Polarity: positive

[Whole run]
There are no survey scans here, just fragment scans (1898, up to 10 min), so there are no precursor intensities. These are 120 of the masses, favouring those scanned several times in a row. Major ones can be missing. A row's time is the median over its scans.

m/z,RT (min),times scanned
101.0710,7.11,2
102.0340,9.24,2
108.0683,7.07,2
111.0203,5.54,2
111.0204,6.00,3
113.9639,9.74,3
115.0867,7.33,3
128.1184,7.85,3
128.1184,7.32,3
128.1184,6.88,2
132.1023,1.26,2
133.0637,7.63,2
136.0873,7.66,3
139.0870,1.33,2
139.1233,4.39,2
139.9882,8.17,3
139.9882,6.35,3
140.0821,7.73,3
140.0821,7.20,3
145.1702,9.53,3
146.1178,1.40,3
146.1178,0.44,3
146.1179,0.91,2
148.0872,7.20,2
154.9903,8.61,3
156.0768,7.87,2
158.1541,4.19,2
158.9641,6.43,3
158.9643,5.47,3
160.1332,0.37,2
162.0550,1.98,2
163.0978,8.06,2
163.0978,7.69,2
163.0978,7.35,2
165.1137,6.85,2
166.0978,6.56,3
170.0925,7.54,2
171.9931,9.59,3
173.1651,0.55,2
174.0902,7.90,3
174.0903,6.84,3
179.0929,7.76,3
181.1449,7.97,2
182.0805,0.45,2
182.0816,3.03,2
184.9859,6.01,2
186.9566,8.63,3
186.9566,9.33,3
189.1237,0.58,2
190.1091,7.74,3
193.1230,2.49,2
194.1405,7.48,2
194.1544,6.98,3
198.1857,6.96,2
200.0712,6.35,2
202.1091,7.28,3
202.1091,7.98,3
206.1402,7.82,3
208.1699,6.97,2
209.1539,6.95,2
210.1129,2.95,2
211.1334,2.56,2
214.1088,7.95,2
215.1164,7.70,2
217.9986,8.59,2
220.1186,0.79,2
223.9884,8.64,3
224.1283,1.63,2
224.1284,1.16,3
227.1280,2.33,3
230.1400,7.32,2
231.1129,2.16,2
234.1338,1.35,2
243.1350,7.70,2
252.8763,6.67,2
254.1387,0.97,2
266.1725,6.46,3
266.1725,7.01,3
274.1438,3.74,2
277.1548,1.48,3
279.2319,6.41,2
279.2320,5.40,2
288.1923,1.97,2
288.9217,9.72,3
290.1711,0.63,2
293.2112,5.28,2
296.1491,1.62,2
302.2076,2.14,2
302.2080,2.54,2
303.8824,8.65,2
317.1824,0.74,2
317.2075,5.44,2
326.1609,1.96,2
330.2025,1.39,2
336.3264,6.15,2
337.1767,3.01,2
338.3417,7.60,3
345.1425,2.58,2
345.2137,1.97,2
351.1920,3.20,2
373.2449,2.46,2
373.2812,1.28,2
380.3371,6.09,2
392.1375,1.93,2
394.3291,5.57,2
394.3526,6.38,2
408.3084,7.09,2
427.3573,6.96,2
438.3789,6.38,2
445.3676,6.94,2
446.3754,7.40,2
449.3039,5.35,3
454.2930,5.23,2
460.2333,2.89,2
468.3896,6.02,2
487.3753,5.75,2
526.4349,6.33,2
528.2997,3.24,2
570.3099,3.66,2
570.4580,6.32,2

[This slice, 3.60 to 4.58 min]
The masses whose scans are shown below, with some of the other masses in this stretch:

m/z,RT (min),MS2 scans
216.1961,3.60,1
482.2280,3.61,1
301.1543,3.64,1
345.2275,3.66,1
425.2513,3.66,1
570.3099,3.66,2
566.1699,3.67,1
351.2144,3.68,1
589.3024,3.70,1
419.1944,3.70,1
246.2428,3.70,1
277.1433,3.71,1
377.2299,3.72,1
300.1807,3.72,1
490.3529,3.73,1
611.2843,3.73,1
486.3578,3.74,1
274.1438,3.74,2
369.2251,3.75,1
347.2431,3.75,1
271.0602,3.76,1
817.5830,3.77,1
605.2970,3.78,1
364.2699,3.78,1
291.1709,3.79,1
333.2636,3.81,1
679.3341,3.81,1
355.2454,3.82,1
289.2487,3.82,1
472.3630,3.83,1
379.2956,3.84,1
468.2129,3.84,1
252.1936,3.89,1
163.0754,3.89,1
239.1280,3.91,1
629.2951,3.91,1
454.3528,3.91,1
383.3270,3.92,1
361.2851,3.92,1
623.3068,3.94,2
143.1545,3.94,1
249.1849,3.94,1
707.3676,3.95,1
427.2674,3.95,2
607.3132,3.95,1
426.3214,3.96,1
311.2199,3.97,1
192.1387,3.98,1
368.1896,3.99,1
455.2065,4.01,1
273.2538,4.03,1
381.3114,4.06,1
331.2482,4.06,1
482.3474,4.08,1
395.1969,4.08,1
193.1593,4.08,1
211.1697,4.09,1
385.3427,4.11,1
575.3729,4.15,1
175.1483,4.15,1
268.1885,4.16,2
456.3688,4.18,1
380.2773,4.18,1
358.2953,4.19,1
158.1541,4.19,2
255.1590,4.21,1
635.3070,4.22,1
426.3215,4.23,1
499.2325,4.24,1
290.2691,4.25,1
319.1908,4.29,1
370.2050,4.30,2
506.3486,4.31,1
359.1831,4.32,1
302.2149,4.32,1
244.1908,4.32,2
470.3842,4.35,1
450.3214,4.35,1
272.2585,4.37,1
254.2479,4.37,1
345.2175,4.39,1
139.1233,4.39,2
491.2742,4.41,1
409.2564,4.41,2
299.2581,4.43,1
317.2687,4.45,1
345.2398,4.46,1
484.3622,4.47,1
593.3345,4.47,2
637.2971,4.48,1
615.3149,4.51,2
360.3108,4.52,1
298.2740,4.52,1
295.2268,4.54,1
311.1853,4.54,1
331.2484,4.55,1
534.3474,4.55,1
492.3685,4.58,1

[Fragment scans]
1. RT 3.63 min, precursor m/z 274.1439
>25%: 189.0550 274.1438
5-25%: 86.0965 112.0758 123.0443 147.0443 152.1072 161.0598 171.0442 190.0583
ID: [M+H]+ of C16H19NO3; best candidate, uncertain: O=C(C=CC=Cc1ccc(O)c(O)c1)N1CCCCC1. Estimated probability 0.66. Likely class: Piperidines.
Ranked candidates for C16H19NO3 [M+H]+: O=C(C=CC=Cc1ccc(O)c(O)c1)N1CCCCC1 66%; something else 34%
Fragment ions: 86.0965 C5H12N+; 112.0758 C6H10NO+; 123.0443 C7H7O2+; 147.0443 C9H7O2+; 152.1072 C9H14NO+; 161.0598 C10H9O2+; 171.0442 C11H7O2+; 189.0550 C11H9O3+ loss of C5H11N; 274.1438 C16H20NO3+ (precursor)

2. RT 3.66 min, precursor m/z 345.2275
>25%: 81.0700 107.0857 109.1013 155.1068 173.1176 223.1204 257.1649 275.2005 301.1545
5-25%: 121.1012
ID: C18H33O6+; most likely C18H32O6 as [M+H]+. No structure assigned. This scan alone may not settle the call. Estimated probability 0.90.
Ranked candidates for C18H32O6 [M+H]+: delta14-9-PhytoF, CCC(O)C=CC(O)C1CC(O)C(CCCCCCCC(=O)O)O1 12%; FA 18:2+4O, CCC(O)C1CC(O)C(C=CC(O)CCCCCCCC(=O)O)O1 7%; delta10-13-PhytoF, CCC1OC(C(O)C=CC(O)CCCCCCCC(=O)O)CC1O 5%; delta14-10-PhytoF, CCC(O)C=CC1OC(C(O)CCCCCCCC(=O)O)CC1O 3%; something else 73%
Fragment ions: 81.0700 C6H9+; 107.0857 C8H11+; 109.1013 C8H13+; 121.1012 C9H13+; 155.1068 C9H15O2+; 173.1176 C9H17O3+

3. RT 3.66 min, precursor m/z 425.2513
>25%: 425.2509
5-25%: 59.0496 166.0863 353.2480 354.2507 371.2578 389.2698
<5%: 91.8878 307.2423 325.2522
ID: Low-mass fragments fit 59.0496 C3H7O+.

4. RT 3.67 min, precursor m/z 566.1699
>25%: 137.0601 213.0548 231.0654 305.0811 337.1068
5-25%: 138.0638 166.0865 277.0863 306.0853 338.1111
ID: Low-mass fragments fit 166.0865 C9H12NO2+, 137.0601 C8H9O2+.

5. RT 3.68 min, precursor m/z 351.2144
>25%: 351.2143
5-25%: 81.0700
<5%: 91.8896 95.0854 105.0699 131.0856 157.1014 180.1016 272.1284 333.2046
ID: A weak lead: FA 18:2;O3, C18H32O5, [M+Na]+. Another ion of the same compound would help confirm this. Estimated probability 0.61.
Fragment ions: 81.0700 C6H9+; 95.0854 C7H11+; 105.0699 C8H9+; 131.0856 C10H11+; 157.1014 C12H13+; 333.2046 C18H30NaO4+ loss of H2O; 351.2143 C18H32NaO5+ (precursor)

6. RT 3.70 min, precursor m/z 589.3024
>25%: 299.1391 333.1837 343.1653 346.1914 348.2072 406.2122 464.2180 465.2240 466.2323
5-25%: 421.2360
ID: C33H41N4O6+; most likely C33H40N4O6 as [M+H]+. No structure assigned. Estimated probability 0.85. Likely class: Tetrapyrroles and derivatives.
Ranked candidates for C33H40N4O6 [M+H]+: CC=C1C(=CC2=NC(=Cc3[nH]c(CC4NC(=O)C(CC)=C4C)c(C)c3CCC(=O)O)C(CCC(=O)O)=C2C)NC(=O)C1C (in silico) 13%; something else 87%
Fragment ions: 299.1391 C17H19N2O3+; 333.1837 C21H23N3O+•; 343.1653 C19H23N2O4+; 346.1914 C22H24N3O+; 348.2072 C22H26N3O+; 406.2122 C24H28N3O3+; 421.2360 C25H31N3O3+•; 464.2180 C26H30N3O5+

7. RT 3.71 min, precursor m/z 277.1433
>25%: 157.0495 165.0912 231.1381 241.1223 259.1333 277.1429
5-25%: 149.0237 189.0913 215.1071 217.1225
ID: Ion formula C16H21O4+; adduct and structure open. Estimated probability 1.00.
Fragment ions: 149.0237 C8H5O3+; 157.0495 C7H9O4+; 165.0912 C10H13O2+; 189.0913 C12H13O2+ loss of C4H8O2; 215.1071 C14H15O2+ loss of C2H6O2; 217.1225 C14H17O2+ loss of C2H4O2; 231.1381 C15H19O2+ loss of CH2O2; 241.1223 C16H17O2+ loss of 2 H2O; 259.1333 C16H19O3+ loss of H2O; 277.1429 C16H21O4+ (precursor)

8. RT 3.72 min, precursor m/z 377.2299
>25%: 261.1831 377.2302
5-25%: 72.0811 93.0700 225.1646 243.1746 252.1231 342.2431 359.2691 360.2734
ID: C20H34NaO5+; most likely C20H34O5 as [M+Na]+. No structure assigned. Estimated probability 0.94. Likely class: Fatty Acyls.
Fragment ions: 93.0700 C7H9+; 225.1646 C17H21+; 243.1746 C17H23O+; 261.1831 C15H26NaO2+; 377.2302 C20H34NaO5+ (precursor)

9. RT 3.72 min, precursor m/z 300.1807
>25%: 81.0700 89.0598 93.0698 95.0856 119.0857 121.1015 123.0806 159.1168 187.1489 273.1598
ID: Ion formula C15H26NO5+; adduct and structure open. Estimated probability 1.00.
Fragment ions: 81.0700 C6H9+; 89.0598 C4H9O2+; 93.0698 C7H9+; 95.0856 C7H11+; 119.0857 C9H11+; 121.1015 C9H13+; 123.0806 C8H11O+; 159.1168 C12H15+; 187.1489 C14H19+

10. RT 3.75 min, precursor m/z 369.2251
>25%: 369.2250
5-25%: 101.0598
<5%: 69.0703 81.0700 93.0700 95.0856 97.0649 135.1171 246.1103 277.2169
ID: C18H34NaO6+; most likely C18H34O6 as [M+Na]+. No structure assigned. Another ion of the same compound would help confirm this. Estimated probability 0.92.
Fragment ions: 69.0703 C5H9+; 81.0700 C6H9+; 93.0700 C7H9+; 95.0856 C7H11+; 97.0649 C6H9O+; 101.0598 C5H9O2+; 135.1171 C10H15+; 277.2169 C18H29O2+; 369.2250 C18H34NaO6+ (precursor)

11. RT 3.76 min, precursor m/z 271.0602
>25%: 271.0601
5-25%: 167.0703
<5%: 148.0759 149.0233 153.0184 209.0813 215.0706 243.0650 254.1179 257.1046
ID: Best ion formula, uncertain: C15H11O5+.

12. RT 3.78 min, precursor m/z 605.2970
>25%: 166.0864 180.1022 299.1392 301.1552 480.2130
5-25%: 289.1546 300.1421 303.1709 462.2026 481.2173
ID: C33H41N4O7+; most likely C33H40N4O7 as [M+H]+. No structure assigned. Estimated probability 0.94. Likely class: Tetrapyrroles and derivatives.
Fragment ions: 166.0864 C9H12NO2+; 180.1022 C10H14NO2+; 289.1546 C16H21N2O3+; 299.1392 C17H19N2O3+; 301.1552 C17H21N2O3+; 303.1709 C17H23N2O3+; 462.2026 C26H28N3O5+; 480.2130 C26H30N3O6+

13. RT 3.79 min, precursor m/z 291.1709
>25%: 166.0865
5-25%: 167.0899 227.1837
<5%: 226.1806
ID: Best ion formula, uncertain: C16H23N2O3+. Estimated probability 0.64. Likely class: Benzene and substituted derivatives.
Ranked candidates for C16H22N2O3 [M+H]+: 3-[N-(cyclohexylcarbamoyl)anilino]propanoic acid, O=C(O)CCN(C(=O)NC1CCCCC1)c1ccccc1 7%; 3-[N-(cyclopentylmethylcarbamoyl)anilino]propanoic acid, O=C(O)CCN(C(=O)NCC1CCCC1)c1ccccc1 4%; something else 89%
Fragment ions: 166.0865 C9H12NO2+

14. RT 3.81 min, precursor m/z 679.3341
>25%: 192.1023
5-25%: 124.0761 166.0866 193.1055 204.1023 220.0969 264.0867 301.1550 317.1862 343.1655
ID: Candidate ion formulas, none certain: C36H47N4O9+, score 0.10. Low-mass fragments fit 166.0866 C9H12NO2+, 124.0761 C7H10NO+.

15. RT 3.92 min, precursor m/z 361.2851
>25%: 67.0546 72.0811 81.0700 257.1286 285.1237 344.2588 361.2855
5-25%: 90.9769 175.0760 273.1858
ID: C22H37N2O2+; most likely C22H36N2O2 as [M+H]+. No structure assigned. Estimated probability 0.71.
Fragment ions: 67.0546 C5H7+; 72.0811 C4H10N+; 81.0700 C6H9+; 175.0760 C11H11O2+; 273.1858 C18H25O2+ loss of C4H12N2; 344.2588 C22H34NO2+ loss of NH3; 361.2855 C22H37N2O2+ (precursor)

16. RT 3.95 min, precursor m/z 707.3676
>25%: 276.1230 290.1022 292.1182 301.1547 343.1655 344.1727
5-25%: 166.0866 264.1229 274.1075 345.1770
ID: Low-mass fragments fit 166.0866 C9H12NO2+.

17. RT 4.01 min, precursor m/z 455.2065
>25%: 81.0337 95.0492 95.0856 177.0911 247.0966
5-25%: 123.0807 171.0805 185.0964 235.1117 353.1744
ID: Ion formula C26H31O7+; adduct and structure open. Estimated probability 0.97.
Fragment ions: 81.0337 C5H5O+; 95.0492 C6H7O+; 95.0856 C7H11+; 123.0807 C8H11O+; 171.0805 C12H11O+; 177.0911 C11H13O2+; 185.0964 C13H13O+; 235.1117 C17H15O+; 247.0966 C14H15O4+; 353.1744 C22H25O4+

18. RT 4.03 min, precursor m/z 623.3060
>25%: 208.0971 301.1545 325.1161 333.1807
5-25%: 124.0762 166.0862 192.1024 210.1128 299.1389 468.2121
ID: Best ion formula, uncertain: C33H43N4O8+. This scan alone may not settle the call. Estimated probability 0.74.
Fragment ions: 124.0762 C7H10NO+; 166.0862 C9H12NO2+; 192.1024 C11H14NO2+; 208.0971 C11H14NO3+; 210.1128 C11H16NO3+; 299.1389 C17H19N2O3+; 301.1545 C17H21N2O3+; 325.1161 C15H19NO7+•; 333.1807 C18H25N2O4+; 468.2121 C25H30N3O6+

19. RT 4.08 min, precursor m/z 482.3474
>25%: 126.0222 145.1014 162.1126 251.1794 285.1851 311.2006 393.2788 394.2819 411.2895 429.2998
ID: Ion formula C27H48NO6+; adduct and structure open. Estimated probability 0.99. Likely class: Steroids and steroid derivatives.
Fragment ions: 145.1014 C11H13+; 162.1126 C7H16NO3+; 251.1794 C19H23+; 393.2788 C27H37O2+; 411.2895 C27H39O3+; 429.2998 C27H41O4+ loss of 2 H2O + NH3

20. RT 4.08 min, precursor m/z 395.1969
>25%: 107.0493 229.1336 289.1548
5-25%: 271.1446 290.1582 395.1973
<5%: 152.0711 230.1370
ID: C23H27N2O4+; most likely C23H26N2O4 as [M+H]+. No structure assigned. Estimated probability 0.98.
Fragment ions: 107.0493 C7H7O+; 152.0711 C8H10NO2+; 229.1336 C14H17N2O+; 271.1446 C16H19N2O2+; 289.1548 C16H21N2O3+; 395.1973 C23H27N2O4+ (precursor)

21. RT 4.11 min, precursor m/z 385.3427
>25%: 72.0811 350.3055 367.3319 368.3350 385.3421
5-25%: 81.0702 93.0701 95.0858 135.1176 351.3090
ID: C22H45N2O3+; most likely C22H44N2O3 as [M+H]+. No structure assigned. Estimated probability 0.97.
Fragment ions: 72.0811 C4H10N+; 81.0702 C6H9+; 93.0701 C7H9+; 95.0858 C7H11+; 135.1176 C10H15+; 350.3055 C22H40NO2+ loss of H2O + NH3; 367.3319 C22H43N2O2+ loss of H2O; 385.3421 C22H45N2O3+ (precursor)

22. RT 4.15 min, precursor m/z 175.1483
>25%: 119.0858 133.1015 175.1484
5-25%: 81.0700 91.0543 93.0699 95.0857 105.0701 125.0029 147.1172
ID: Ion formula C13H19+; adduct and structure open. Possibly formed in the source. Estimated probability 1.00.
Fragment ions: 81.0700 C6H9+ loss of C7H10; 91.0543 C7H7+ loss of C6H12; 93.0699 C7H9+ loss of C6H10; 95.0857 C7H11+ loss of C6H8; 105.0701 C8H9+ loss of C5H10; 119.0858 C9H11+ loss of C4H8; 133.1015 C10H13+ loss of C3H6; 147.1172 C11H15+ loss of C2H4; 175.1484 C13H19+ (precursor)

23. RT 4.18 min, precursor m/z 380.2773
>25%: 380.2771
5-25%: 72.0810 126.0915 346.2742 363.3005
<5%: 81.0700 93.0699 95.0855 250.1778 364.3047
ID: Ion formula C20H39NNaO4+; adduct and structure open. Another ion of the same compound would help confirm this.

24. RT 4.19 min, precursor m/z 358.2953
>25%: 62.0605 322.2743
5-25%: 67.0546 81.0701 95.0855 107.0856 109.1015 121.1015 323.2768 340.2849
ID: Ion formula C20H40NO4+; adduct and structure open. Estimated probability 0.99. Likely class: Organonitrogen compounds.
Fragment ions: 62.0605 C2H8NO+; 67.0546 C5H7+; 81.0701 C6H9+; 95.0855 C7H11+; 107.0856 C8H11+; 109.1015 C8H13+; 121.1015 C9H13+; 322.2743 C20H36NO2+ loss of 2 H2O; 340.2849 C20H38NO3+ loss of H2O

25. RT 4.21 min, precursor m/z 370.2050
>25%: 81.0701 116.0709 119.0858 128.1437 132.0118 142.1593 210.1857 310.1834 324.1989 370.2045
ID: C19H32NO4S+; most likely C19H31NO4S as [M+H]+. No structure assigned. Estimated probability 0.81.
Fragment ions: 81.0701 C6H9+; 116.0709 C5H10NO2+; 119.0858 C9H11+; 128.1437 C8H18N+; 132.0118 C4H6NO2S+; 142.1593 C9H20N+; 210.1857 C13H24NO+; 310.1834 C17H28NO2S+ loss of C2H4O2; 324.1989 C18H30NO2S+ loss of CH2O2; 370.2045 C19H32NO4S+ (precursor)

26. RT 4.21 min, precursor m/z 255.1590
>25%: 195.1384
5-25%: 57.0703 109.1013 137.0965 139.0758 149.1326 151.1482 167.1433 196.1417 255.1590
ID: Ion formula C14H23O4+; adduct and structure open. Estimated probability 0.99.
Fragment ions: 57.0703 C4H9+; 109.1013 C8H13+; 137.0965 C9H13O+; 139.0758 C8H11O2+; 149.1326 C11H17+; 151.1482 C11H19+; 167.1433 C11H19O+ loss of C3H4O3; 195.1384 C12H19O2+ loss of C2H4O2; 255.1590 C14H23O4+ (precursor)

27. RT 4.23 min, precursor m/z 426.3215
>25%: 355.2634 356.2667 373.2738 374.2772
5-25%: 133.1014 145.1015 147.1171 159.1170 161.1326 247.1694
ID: C24H40O5, [M+NH4]+: cholic acid or an isomer (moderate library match). CC(CCC(=O)O)C1CCC2C3C(O)CC4CC(O)CCC4(C)C3CC(O)C12C. (Lipids and lipid-like molecules / Steroids and steroid derivatives).
Fragment ions: 133.1014 C10H13+; 145.1015 C11H13+; 147.1171 C11H15+; 159.1170 C12H15+; 161.1326 C12H17+; 355.2634 C24H35O2+; 373.2738 C24H37O3+ loss of 2 H2O + NH3

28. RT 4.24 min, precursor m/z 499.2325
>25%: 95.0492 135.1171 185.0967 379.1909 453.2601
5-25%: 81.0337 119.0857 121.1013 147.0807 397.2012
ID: Ion formula C28H35O8+; adduct and structure open. Estimated probability 0.99.
Fragment ions: 81.0337 C5H5O+; 95.0492 C6H7O+; 119.0857 C9H11+; 121.1013 C9H13+; 135.1171 C10H15+; 147.0807 C10H11O+; 185.0967 C13H13O+; 379.1909 C24H27O4+; 397.2012 C24H29O5+

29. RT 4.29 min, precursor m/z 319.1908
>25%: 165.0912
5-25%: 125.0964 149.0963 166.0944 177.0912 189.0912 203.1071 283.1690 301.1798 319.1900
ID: Ion formula C19H27O4+; adduct and structure open. Estimated probability 1.00.
Fragment ions: 125.0964 C8H13O+; 149.0963 C10H13O+; 165.0912 C10H13O2+; 177.0912 C11H13O2+; 189.0912 C12H13O2+; 203.1071 C13H15O2+; 283.1690 C19H23O2+ loss of 2 H2O; 301.1798 C19H25O3+ loss of H2O; 319.1900 C19H27O4+ (precursor)

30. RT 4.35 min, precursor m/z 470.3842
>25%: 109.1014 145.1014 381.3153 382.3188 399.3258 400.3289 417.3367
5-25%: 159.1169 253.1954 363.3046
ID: C27H52NO5+; most likely C27H48O5 as [M+NH4]+. No structure assigned. Estimated probability 0.99. Likely class: Steroids and steroid derivatives.
Ranked candidates for C27H48O5 [M+NH4]+: 5beta-Bufol, CC(CCCC(C)(O)CO)C1CCC2C3C(O)CC4CC(O)CCC4(C)C3CC(O)C12C 14%; 5b-Cholestane-3a,7a,12a,24,25-pentol, CC(CCC(O)C(C)(C)O)C1CCC2C3C(O)CC4CC(O)CCC4(C)C3CC(O)C12C 8%; 5b-Cholestane-3a,7a,12a,23R,25-pentol, CC(CC(O)CC(C)(C)O)C1CCC2C3C(O)CC4CC(O)CCC4(C)C3CC(O)C12C 5%; 5beta-cholestane-3alpha,7alpha,12alpha,24,26-pentol, CC(CO)C(O)CCC(C)C1CCC2C3C(O)CC4CC(O)CCC4(C)C3CC(O)C12C 4%; something else 69%
Fragment ions: 109.1014 C8H13+; 145.1014 C11H13+; 159.1169 C12H15+; 253.1954 C19H25+; 381.3153 C27H41O+; 399.3258 C27H43O2+; 417.3367 C27H45O3+ loss of 2 H2O + NH3

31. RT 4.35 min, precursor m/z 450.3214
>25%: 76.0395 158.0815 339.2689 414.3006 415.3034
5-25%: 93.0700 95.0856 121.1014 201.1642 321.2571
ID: Glycoursodeoxycholic acid, CC(CCC(=O)NCC(=O)O)C1CCC2C3C(O)CC4CC(O)CCC4(C)C3CCC12C or a close isomer (C26H43NO5, [M+H]+). Estimated probability 0.96. Likely class: Steroids and steroid derivatives.
Ranked candidates for C26H43NO5 [M+H]+: Glycoursodeoxycholic acid, CC(CCC(=O)NCC(=O)O)C1CCC2C3C(O)CC4CC(O)CCC4(C)C3CCC12C 38%; glycodeoxycholic acid, CC(CCC(=O)NCC(=O)O)C1CCC2C3CCC4CC(O)CCC4(C)C3CC(O)C12C 6%; Glycohyodeoxycholic acid, CC(CCC(=O)NCC(=O)O)C1CCC2C3CC(O)C4CC(O)CCC4(C)C3CCC12C 5%; something else 51%
Fragment ions: 76.0395 C2H6NO2+; 93.0700 C7H9+; 95.0856 C7H11+; 121.1014 C9H13+; 158.0815 C7H12NO3+; 201.1642 C15H21+; 321.2571 C24H33+; 339.2689 C24H35O+; 414.3006 C26H40NO3+ loss of 2 H2O

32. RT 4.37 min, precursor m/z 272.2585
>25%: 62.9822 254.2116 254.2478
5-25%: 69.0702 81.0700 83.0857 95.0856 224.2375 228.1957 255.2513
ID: Ion formula C16H34NO2+; adduct and structure open. Estimated probability 1.00.
Fragment ions: 69.0702 C5H9+; 81.0700 C6H9+; 83.0857 C6H11+; 95.0856 C7H11+; 224.2375 C15H30N+ loss of CH4O2; 228.1957 C13H26NO2+ loss of C3H8; 254.2478 C16H32NO+ loss of H2O

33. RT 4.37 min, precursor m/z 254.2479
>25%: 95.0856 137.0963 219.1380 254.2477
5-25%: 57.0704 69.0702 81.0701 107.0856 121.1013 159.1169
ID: Best ion formula, uncertain: C16H32NO+. Estimated probability 0.80.
Fragment ions: 57.0704 C4H9+; 69.0702 C5H9+; 81.0701 C6H9+; 95.0856 C7H11+; 107.0856 C8H11+; 121.1013 C9H13+; 137.0963 C9H13O+; 254.2477 C16H32NO+ (precursor)

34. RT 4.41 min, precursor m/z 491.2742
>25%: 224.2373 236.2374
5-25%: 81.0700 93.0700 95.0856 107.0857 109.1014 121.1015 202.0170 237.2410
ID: Low-mass fragments fit 121.1015 C9H13+, 109.1014 C8H13+, 107.0857 C8H11+, 95.0856 C7H11+, 93.0700 C7H9+, 81.0700 C6H9+.

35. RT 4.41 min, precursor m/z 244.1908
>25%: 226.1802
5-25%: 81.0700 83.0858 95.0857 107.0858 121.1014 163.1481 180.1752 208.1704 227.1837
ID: C13H26NO3+; most likely C13H25NO3 as [M+H]+. No structure assigned. Estimated probability 0.94. Likely class: Fatty Acyls.
Ranked candidates for C13H25NO3 [M+H]+: 13-amino-13-oxotridecanoic acid, NC(=O)CCCCCCCCCCCC(=O)O (in silico) 21%; something else 79%
Fragment ions: 81.0700 C6H9+; 83.0858 C6H11+; 95.0857 C7H11+; 107.0858 C8H11+; 121.1014 C9H13+; 163.1481 C12H19+; 180.1752 C12H22N+ loss of CH2O2 + H2O; 208.1704 C13H22NO+ loss of 2 H2O; 226.1802 C13H24NO2+ loss of H2O

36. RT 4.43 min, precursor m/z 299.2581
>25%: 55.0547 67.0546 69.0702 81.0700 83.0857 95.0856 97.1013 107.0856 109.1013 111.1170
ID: Ion formula C18H35O3+; adduct and structure open. Estimated probability 1.00.
Fragment ions: 55.0547 C4H7+; 67.0546 C5H7+; 69.0702 C5H9+; 81.0700 C6H9+; 83.0857 C6H11+; 95.0856 C7H11+; 97.1013 C7H13+; 107.0856 C8H11+; 109.1013 C8H13+; 111.1170 C8H15+

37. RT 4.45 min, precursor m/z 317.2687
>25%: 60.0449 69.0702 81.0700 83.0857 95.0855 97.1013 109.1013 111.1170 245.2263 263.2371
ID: Likely 9,10-Dihydroxystearic acid, CCCCCCCCC(O)C(O)CCCCCCCC(=O)O or a close isomer (C18H36O4, [M+H]+). Estimated probability 0.82. Likely class: Fatty Acyls.
Fragment ions: 69.0702 C5H9+; 81.0700 C6H9+; 83.0857 C6H11+; 95.0855 C7H11+; 97.1013 C7H13+; 109.1013 C8H13+; 111.1170 C8H15+; 245.2263 C18H29+; 263.2371 C18H31O+ loss of 3 H2O

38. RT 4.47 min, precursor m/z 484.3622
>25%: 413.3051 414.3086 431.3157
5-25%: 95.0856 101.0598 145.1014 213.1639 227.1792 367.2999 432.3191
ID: C27H50NO6+; most likely C27H46O6 as [M+NH4]+. No structure assigned. Estimated probability 0.98. Likely class: Steroids and steroid derivatives.
Ranked candidates for C27H46O6 [M+NH4]+: CC(CCC(O)C(C)C(=O)O)C1CCC2C3C(O)CC4CC(O)CCC4(C)C3CC(O)C12C 13%; CC(CCCC(C)(O)C(=O)O)C1CCC2C3C(O)CC4CC(O)CCC4(C)C3CC(O)C12C 11%; CC(CCC(O)C(C)C(=O)O)C1C(O)CC2C3C(O)CC4CC(O)CCC4(C)C3CCC21C 3%; something else 73%
Fragment ions: 95.0856 C7H11+; 101.0598 C5H9O2+; 145.1014 C11H13+; 213.1639 C16H21+; 227.1792 C17H23+; 367.2999 C26H39O+; 413.3051 C27H41O3+; 431.3157 C27H43O4+ loss of 2 H2O + NH3

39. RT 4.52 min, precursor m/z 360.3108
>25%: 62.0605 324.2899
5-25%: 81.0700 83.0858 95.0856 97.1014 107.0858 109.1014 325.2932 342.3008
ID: Ion formula C20H42NO4+; adduct and structure open. Estimated probability 1.00.
Fragment ions: 62.0605 C2H8NO+; 81.0700 C6H9+; 83.0858 C6H11+; 95.0856 C7H11+; 97.1014 C7H13+; 107.0858 C8H11+; 109.1014 C8H13+; 324.2899 C20H38NO2+ loss of 2 H2O; 342.3008 C20H40NO3+ loss of H2O

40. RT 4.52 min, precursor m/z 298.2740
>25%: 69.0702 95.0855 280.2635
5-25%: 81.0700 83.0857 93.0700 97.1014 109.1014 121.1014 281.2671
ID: Level 3: related to SPB 17:1;O2, with +C (+12.0000 Da). (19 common, 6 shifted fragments) Formula C18H35NO2, [M+H]+. The link is tentative.
Fragment ions: 69.0702 C5H9+; 81.0700 C6H9+; 83.0857 C6H11+; 93.0700 C7H9+; 95.0855 C7H11+; 97.1014 C7H13+; 109.1014 C8H13+; 121.1014 C9H13+; 280.2635 C18H34NO+ loss of H2O

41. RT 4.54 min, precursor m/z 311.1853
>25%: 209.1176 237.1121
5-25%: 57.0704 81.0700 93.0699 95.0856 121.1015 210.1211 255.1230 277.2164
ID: Best ion formula, uncertain: C17H27O5+. Estimated probability 0.88.
Fragment ions: 57.0704 C4H9+; 81.0700 C6H9+; 93.0699 C7H9+; 95.0856 C7H11+; 121.1015 C9H13+; 209.1176 C12H17O3+; 237.1121 C13H17O4+ loss of C4H10O; 255.1230 C13H19O5+ loss of C4H8

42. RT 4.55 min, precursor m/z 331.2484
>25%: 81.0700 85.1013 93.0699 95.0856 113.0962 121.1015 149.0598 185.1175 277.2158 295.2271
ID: C18H35O5+; most likely C18H34O5 as [M+H]+. No structure assigned. Estimated probability 0.93.
Fragment ions: 81.0700 C6H9+; 85.1013 C6H13+; 93.0699 C7H9+; 95.0856 C7H11+; 113.0962 C7H13O+; 121.1015 C9H13+; 149.0598 C9H9O2+; 185.1175 C10H17O3+; 277.2158 C18H29O2+ loss of 3 H2O; 295.2271 C18H31O3+ loss of 2 H2O

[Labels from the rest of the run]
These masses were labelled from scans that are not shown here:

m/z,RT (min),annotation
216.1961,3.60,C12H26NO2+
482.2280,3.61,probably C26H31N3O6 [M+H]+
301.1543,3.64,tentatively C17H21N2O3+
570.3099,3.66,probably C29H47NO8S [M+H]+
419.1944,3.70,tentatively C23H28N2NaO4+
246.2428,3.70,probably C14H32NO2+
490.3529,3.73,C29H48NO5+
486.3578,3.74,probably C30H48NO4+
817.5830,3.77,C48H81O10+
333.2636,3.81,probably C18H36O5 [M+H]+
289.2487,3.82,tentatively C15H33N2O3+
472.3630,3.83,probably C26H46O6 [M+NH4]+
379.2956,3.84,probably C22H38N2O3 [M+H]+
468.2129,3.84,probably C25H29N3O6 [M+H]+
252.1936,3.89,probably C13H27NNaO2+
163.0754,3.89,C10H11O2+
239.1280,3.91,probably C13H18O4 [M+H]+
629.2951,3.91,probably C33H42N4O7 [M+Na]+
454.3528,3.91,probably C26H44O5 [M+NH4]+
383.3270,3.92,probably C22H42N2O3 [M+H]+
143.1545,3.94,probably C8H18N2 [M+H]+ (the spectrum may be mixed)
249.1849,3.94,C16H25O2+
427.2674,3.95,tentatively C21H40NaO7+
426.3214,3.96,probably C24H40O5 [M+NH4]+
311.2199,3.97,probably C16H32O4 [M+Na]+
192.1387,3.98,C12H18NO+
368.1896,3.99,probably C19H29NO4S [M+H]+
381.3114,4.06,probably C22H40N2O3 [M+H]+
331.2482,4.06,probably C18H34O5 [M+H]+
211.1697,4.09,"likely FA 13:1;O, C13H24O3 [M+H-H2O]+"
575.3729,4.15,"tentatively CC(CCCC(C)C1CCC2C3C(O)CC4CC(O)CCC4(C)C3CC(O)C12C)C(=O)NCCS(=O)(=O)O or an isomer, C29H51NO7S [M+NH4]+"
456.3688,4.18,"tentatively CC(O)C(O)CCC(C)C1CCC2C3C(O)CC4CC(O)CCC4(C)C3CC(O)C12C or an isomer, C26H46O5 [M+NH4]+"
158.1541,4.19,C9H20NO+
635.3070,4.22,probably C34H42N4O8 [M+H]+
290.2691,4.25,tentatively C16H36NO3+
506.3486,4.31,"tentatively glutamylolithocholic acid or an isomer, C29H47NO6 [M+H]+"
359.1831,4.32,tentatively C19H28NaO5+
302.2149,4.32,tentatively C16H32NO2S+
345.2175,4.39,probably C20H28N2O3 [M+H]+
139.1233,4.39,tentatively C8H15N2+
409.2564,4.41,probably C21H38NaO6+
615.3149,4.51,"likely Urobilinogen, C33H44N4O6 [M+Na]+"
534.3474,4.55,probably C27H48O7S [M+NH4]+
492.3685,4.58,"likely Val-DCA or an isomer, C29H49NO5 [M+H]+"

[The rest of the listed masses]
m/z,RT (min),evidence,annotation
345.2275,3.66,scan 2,probably C18H32O6 [M+H]+
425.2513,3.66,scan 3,not assigned
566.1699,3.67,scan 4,not assigned
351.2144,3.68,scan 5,"tentatively FA 18:2;O3, C18H32O5 [M+Na]+"
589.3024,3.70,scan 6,probably C33H40N4O6 [M+H]+
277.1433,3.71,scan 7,C16H21O4+
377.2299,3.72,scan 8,probably C20H34O5 [M+Na]+
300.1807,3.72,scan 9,C15H26NO5+
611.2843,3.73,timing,probably [M+Na]+ of the molecule that gives 589.3024 (C33H40N4O6)
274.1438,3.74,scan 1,"tentatively O=C(C=CC=Cc1ccc(O)c(O)c1)N1CCCCC1, C16H19NO3 [M+H]+"
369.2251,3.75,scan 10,probably C18H34O6 [M+Na]+
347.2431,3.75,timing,probably [M+H]+ of the molecule that gives 369.2251 (C18H34O6)
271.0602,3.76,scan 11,tentatively C15H11O5+
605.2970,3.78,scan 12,probably C33H40N4O7 [M+H]+
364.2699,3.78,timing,probably [M+NH4]+ of the molecule that gives 369.2251 (C18H34O6)
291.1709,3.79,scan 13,tentatively C16H23N2O3+
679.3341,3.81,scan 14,not assigned
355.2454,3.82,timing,probably [M+Na]+ of the molecule that gives 333.2636 (C18H36O5)
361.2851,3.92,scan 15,probably C22H36N2O2 [M+H]+
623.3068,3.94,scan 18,tentatively C33H43N4O8+
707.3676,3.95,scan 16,not assigned
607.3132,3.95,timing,probably [M+H]+ of the molecule that gives 629.2951 (C33H42N4O7)
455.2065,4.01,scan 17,C26H31O7+
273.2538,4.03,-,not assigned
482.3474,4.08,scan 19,C27H48NO6+
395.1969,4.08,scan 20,probably C23H26N2O4 [M+H]+
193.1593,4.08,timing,probably [M+H-2H2O]+ of the molecule that gives 211.1697 (likely FA 13:1;O)
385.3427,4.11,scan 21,probably C22H44N2O3 [M+H]+
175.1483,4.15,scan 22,C13H19+
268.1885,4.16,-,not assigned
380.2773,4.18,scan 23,probably C20H39NNaO4+
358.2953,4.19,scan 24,C20H40NO4+
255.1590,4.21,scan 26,C14H23O4+
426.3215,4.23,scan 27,"tentatively cholic acid or an isomer, C24H40O5 [M+NH4]+"
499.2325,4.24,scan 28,C28H35O8+
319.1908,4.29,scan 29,C19H27O4+
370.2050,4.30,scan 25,probably C19H31NO4S [M+H]+
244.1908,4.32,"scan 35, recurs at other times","probably C13H25NO3 [M+H]+ (perhaps background, or a peak's tail)"
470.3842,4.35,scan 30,probably C27H48O5 [M+NH4]+
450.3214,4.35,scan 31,"Glycoursodeoxycholic acid or an isomer, C26H43NO5 [M+H]+"
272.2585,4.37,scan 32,C16H34NO2+
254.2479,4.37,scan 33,tentatively C16H32NO+
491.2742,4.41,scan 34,not assigned
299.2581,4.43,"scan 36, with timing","probably [M+H-H2O]+ of the molecule that gives 317.2687 (likely 9,10-Dihydroxystearic acid or an isomer)"
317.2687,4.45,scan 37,"likely 9,10-Dihydroxystearic acid or an isomer, C18H36O4 [M+H]+"
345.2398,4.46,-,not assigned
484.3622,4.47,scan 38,probably C27H46O6 [M+NH4]+
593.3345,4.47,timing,probably [M+H]+ of the molecule that gives 615.3149 (likely Urobilinogen)
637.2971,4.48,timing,probably [M+2Na-H]+ of the molecule that gives 615.3149 (likely Urobilinogen)
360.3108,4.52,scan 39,C20H42NO4+
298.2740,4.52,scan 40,probably C18H35NO2 [M+H]+
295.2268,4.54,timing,probably [M+H-2H2O]+ of the molecule that gives 331.2484 (C18H34O5)
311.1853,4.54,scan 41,tentatively C17H27O5+
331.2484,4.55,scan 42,probably C18H34O5 [M+H]+

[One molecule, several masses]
- At 3.70 min, 2 masses probably come from one molecule, C33H40N4O6: 589.3024 [M+H]+ and 611.2843 [M+Na]+.
- At 3.75 min, 3 masses probably come from one molecule, C18H34O6: 369.2251 [M+Na]+, 347.2431 [M+H]+ and 364.2699 [M+NH4]+.
- At 3.81 min, 2 masses probably come from one molecule, C18H36O5: 333.2636 [M+H]+ and 355.2454 [M+Na]+.
- At 3.91 min, 2 masses probably come from one molecule, C33H42N4O7: 629.2951 [M+Na]+ and 607.3132 [M+H]+.
- At 4.09 min, 2 masses probably come from one molecule, likely FA 13:1;O (C13H24O3): 211.1697 [M+H-H2O]+ and 193.1593 [M+H-2H2O]+.
- At 4.45 min, 2 masses probably come from one molecule, likely 9,10-Dihydroxystearic acid or an isomer (C18H36O4): 317.2687 [M+H]+ and 299.2581 [M+H-H2O]+.
- At 4.51 min, 3 masses probably come from one molecule, likely Urobilinogen (C33H44N4O6): 615.3149 [M+Na]+, 593.3345 [M+H]+ and 637.2971 [M+2Na-H]+.
- At 4.55 min, 2 masses probably come from one molecule, C18H34O5: 331.2484 [M+H]+ and 295.2268 [M+H-2H2O]+.